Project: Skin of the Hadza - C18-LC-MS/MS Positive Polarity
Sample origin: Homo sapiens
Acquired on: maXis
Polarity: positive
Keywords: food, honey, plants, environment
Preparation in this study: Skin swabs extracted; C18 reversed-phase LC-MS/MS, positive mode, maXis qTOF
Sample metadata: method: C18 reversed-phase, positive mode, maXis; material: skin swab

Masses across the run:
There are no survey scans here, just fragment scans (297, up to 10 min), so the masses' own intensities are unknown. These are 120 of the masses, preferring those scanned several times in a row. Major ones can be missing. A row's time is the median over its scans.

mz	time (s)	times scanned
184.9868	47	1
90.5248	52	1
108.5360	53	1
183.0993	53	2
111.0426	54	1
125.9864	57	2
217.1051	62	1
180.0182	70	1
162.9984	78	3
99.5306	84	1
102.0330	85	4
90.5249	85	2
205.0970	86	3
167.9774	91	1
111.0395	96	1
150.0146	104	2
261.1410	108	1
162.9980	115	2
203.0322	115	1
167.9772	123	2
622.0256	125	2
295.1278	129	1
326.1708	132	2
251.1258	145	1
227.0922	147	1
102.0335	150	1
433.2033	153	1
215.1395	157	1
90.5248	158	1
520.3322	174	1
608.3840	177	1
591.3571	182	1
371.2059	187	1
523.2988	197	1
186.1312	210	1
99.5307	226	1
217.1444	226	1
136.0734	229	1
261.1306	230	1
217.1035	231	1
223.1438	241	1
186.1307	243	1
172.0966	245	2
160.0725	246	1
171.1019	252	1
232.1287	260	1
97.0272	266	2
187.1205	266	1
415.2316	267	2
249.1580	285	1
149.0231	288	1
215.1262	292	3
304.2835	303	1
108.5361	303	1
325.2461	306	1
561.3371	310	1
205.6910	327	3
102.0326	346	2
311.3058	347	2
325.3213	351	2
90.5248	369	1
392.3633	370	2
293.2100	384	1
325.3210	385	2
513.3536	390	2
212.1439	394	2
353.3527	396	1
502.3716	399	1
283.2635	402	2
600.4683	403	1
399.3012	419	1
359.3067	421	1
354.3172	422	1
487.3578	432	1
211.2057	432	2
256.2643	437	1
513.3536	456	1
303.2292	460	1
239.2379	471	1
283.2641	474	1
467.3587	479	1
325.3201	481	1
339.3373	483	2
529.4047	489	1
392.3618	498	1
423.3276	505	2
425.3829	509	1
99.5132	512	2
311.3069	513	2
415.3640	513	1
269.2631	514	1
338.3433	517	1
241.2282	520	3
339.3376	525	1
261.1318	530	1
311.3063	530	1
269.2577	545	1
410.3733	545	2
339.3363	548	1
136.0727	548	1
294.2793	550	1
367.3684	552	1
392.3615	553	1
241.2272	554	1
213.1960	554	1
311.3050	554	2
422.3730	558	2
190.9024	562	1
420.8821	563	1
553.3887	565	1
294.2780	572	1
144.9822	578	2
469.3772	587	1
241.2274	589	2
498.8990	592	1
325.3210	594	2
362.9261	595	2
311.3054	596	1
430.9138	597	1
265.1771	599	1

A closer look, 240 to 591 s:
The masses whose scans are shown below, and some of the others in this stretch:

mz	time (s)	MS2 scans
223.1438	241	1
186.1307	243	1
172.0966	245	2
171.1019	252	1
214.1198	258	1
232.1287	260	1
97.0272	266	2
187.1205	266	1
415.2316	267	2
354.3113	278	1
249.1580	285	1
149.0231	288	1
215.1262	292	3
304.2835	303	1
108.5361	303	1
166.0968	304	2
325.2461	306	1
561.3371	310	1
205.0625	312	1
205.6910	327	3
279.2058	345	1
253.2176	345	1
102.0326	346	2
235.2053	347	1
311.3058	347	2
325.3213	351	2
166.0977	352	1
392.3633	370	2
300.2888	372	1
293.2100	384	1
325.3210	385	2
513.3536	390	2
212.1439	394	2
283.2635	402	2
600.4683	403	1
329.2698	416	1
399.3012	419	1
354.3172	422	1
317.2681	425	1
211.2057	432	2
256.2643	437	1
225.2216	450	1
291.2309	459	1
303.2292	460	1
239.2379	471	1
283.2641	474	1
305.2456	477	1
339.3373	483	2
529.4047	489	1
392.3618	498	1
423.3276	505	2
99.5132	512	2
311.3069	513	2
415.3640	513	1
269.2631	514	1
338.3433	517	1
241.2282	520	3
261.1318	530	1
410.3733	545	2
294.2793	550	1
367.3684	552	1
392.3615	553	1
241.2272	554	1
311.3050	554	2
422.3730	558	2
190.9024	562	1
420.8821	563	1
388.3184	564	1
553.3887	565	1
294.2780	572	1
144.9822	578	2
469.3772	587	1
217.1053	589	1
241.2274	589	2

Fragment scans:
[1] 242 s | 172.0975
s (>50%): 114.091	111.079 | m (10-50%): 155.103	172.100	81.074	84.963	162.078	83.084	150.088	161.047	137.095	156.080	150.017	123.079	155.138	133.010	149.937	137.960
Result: Best ion formula, uncertain: C8H14NO3+. Some main peaks are unassigned, so the spectrum may be mixed.

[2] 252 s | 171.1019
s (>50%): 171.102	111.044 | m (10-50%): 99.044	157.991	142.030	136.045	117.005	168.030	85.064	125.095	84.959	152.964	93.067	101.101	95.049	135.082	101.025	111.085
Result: Composition C9H15O3+; not identified further.

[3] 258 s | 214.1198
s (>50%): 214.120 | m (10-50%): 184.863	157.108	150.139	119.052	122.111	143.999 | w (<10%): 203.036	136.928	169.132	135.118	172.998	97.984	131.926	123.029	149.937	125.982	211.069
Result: Composition C12H17NNaO+; not identified further. This ion alone may not settle the call.

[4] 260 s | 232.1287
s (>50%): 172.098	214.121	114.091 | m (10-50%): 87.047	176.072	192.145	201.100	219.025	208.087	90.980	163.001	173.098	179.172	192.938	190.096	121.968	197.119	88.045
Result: Formula candidates: C9H18N3O4+ 0.28.

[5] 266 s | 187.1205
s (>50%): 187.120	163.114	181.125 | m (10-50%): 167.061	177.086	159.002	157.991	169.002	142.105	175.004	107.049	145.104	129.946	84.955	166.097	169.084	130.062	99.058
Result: Composition C10H16N2Na+; not identified further. This ion alone may not settle the call. Some main peaks are unassigned, so the spectrum may be mixed.

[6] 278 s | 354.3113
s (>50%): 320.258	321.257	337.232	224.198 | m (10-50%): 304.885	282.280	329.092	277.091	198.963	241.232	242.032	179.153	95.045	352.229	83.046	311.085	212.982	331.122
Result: Unknown.

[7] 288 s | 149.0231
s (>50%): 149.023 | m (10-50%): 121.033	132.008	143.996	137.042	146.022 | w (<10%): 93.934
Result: Best ion formula, uncertain: C8H5O3+. This scan alone may not settle the call.

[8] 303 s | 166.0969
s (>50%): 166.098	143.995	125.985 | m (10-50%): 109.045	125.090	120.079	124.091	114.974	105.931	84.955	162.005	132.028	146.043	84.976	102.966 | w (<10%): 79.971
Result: Best ion formula, uncertain: C8H12N3O+. This scan alone may not settle the call. Some main peaks are unassigned, so the spectrum may be mixed.

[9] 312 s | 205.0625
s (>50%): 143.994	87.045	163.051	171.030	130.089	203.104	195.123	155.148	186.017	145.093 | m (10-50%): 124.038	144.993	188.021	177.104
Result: Best ion formula, uncertain: C13H10NaO+. This ion alone may not settle the call. Some main peaks are unassigned, so the spectrum may be mixed.

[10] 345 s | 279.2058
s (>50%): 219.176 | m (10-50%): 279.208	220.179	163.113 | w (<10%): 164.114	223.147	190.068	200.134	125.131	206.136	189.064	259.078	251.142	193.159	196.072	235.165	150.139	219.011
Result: Best ion formula, uncertain: C16H27N2O2+. This scan alone may not settle the call.
Fragment ions:
- 279.208: C16H27N2O2+ (precursor)
- 219.176: C15H23O+
- 193.159: C13H21O+
- 163.113: C11H15O+

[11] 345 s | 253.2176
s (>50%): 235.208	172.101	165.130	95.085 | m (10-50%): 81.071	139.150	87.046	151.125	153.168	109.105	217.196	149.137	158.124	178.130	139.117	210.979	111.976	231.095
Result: Best ion formula, uncertain: C16H29O2+. Some main peaks are unassigned, so the spectrum may be mixed.

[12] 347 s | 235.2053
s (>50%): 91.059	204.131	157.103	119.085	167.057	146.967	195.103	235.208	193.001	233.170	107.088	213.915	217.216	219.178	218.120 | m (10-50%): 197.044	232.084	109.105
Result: Best ion formula, uncertain: C16H27O+. This ion alone may not settle the call. Some main peaks are unassigned, so the spectrum may be mixed.

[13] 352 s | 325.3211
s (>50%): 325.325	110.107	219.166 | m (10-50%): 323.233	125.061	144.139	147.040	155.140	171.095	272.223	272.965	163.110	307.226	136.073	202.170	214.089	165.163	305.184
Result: Small ions: 125.061 C7H9O2+.

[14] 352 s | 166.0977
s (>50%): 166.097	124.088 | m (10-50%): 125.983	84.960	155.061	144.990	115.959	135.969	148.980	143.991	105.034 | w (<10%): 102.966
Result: Best ion formula, uncertain: C8H12N3O+. This scan alone may not settle the call. Some main peaks are unassigned, so the spectrum may be mixed.

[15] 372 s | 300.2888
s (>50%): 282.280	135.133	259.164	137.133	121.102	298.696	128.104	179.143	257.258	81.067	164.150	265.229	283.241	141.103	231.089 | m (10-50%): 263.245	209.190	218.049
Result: Best ion formula, uncertain: C18H38NO2+. Some main peaks are unassigned, so the spectrum may be mixed.

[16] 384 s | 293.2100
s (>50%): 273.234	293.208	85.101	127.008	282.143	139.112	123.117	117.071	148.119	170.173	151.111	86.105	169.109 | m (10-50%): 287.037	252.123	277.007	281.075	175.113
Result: Small ions: 123.117 C9H15+, 117.071 C9H9+, 85.101 C6H13+.

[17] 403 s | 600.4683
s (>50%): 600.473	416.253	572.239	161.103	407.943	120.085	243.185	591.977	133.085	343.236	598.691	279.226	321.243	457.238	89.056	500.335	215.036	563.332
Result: Best ion formula, uncertain: C30H66NO10+. This spectrum alone may not be enough to confirm it. Some main peaks are unassigned, so the spectrum may be mixed.

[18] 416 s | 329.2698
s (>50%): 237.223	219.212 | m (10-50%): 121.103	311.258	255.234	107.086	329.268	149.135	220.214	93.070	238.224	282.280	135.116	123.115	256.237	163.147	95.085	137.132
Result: Probably MG 16:1, C19H36O4, as [M+H]+.
Fragment ions:
- 329.268: C19H37O4+ (precursor)
- 311.258: C19H35O3+
- 255.234: C16H31O2+
- 237.223: C16H29O+
- 219.212: C16H27+
- 137.132: C10H17+
- 121.103: C9H13+
- 107.086: C8H11+
- 95.085: C7H11+
- 93.070: C7H9+

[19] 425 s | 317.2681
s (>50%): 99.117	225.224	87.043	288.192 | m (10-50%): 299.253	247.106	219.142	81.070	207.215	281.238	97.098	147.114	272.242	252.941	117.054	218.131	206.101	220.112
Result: Tentatively the lipid MG 15:0 (C18H36O4, [M+H]+). Some main peaks are unassigned, so the spectrum may be mixed.

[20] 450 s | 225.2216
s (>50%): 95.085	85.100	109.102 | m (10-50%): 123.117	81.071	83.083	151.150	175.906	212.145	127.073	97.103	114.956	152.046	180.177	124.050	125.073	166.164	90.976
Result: Best ion formula, uncertain: C15H29O+.

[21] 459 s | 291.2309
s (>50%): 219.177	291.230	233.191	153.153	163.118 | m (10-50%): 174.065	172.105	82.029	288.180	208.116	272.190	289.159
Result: Composition C17H32NaO2+; not identified further. This ion alone may not settle the call. Some main peaks are unassigned, so the spectrum may be mixed.

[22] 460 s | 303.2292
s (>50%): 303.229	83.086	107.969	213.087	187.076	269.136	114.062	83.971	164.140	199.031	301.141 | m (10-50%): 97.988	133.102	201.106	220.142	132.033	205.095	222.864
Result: Composition C18H32NaO2+; not identified further. This ion alone may not settle the call. Some main peaks are unassigned, so the spectrum may be mixed.

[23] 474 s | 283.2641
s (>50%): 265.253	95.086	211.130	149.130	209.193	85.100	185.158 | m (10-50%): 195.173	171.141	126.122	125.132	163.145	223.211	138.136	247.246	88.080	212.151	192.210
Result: Tentatively the lipid FA 18:1 (C18H34O2, [M+H]+).

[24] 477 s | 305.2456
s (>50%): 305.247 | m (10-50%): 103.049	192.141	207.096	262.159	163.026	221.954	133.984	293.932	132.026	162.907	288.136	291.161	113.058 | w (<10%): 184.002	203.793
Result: Appears at about the same time as scan 23, and the two masses fit one molecule, C18H34O2, as [M+H]+ there and [M+Na]+ here. So this ion is probably C18H34NaO2+.

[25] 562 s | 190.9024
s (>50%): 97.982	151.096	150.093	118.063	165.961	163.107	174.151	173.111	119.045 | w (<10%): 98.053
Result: Unknown.

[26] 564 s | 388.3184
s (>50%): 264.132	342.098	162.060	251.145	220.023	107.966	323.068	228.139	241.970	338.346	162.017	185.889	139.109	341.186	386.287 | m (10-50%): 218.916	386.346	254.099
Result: Unassigned.

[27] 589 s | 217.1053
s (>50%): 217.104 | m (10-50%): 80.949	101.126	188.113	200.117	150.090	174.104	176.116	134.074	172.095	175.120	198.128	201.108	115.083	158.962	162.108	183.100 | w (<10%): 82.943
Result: Likely inorganic or metal-containing ion. This scan alone may not settle the call.

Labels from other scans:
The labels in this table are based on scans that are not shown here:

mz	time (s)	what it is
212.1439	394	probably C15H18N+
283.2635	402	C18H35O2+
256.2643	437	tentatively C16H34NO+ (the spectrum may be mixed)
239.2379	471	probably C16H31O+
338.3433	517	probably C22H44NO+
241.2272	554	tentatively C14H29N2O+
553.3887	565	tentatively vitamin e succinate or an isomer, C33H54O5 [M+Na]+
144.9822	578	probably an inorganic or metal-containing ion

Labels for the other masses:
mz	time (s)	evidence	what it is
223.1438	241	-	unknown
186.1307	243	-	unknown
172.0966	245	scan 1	tentatively C8H14NO3+ (the spectrum may be mixed)
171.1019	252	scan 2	probably C9H15O3+
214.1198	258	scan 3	probably C12H17NNaO+
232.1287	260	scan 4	unknown
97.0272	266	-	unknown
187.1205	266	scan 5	probably C10H16N2Na+ (the spectrum may be mixed)
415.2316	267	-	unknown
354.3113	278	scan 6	unknown
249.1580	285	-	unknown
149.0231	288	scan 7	tentatively C8H5O3+
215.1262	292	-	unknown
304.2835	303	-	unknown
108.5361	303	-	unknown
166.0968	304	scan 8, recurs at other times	tentatively C8H12N3O+ (the spectrum may be mixed) (perhaps background, or a peak's tail)
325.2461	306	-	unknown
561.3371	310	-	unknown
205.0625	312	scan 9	tentatively C13H10NaO+ (the spectrum may be mixed)
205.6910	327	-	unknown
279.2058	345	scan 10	tentatively C16H27N2O2+
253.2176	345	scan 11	tentatively C16H29O2+ (the spectrum may be mixed)
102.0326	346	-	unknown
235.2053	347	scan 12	tentatively C16H27O+ (the spectrum may be mixed)
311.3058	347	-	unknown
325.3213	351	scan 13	unknown
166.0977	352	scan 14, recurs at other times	tentatively C8H12N3O+ (the spectrum may be mixed) (perhaps background, or a peak's tail)
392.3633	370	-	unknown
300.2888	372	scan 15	tentatively C18H38NO2+ (the spectrum may be mixed)
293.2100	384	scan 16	unknown
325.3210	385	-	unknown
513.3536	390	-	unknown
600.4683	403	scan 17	tentatively C30H66NO10+ (the spectrum may be mixed)
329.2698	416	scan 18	likely MG 16:1, C19H36O4 [M+H]+
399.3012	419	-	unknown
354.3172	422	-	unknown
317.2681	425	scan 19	tentatively MG 15:0, C18H36O4 [M+H]+ (the spectrum may be mixed)
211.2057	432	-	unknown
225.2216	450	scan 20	tentatively C15H29O+
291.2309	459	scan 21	probably C17H32NaO2+ (the spectrum may be mixed)
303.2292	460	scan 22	probably C18H32NaO2+ (the spectrum may be mixed)
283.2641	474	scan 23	tentatively FA 18:1, C18H34O2 [M+H]+
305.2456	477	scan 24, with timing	probably [M+Na]+ of the molecule that gives 283.2641 (tentatively FA 18:1)
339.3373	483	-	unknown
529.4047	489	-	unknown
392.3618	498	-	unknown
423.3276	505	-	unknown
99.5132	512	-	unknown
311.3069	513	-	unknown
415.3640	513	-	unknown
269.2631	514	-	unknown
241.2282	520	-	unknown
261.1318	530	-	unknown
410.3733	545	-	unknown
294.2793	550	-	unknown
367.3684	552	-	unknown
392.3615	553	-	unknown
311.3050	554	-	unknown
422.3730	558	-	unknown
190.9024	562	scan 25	unknown
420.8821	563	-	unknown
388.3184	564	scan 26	unknown
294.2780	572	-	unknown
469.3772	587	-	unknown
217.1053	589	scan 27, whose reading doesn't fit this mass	unknown
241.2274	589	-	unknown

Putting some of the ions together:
- At 474 s, 2 masses probably come from one molecule, tentatively FA 18:1 (C18H34O2): 283.2641 [M+H]+ and 305.2456 [M+Na]+.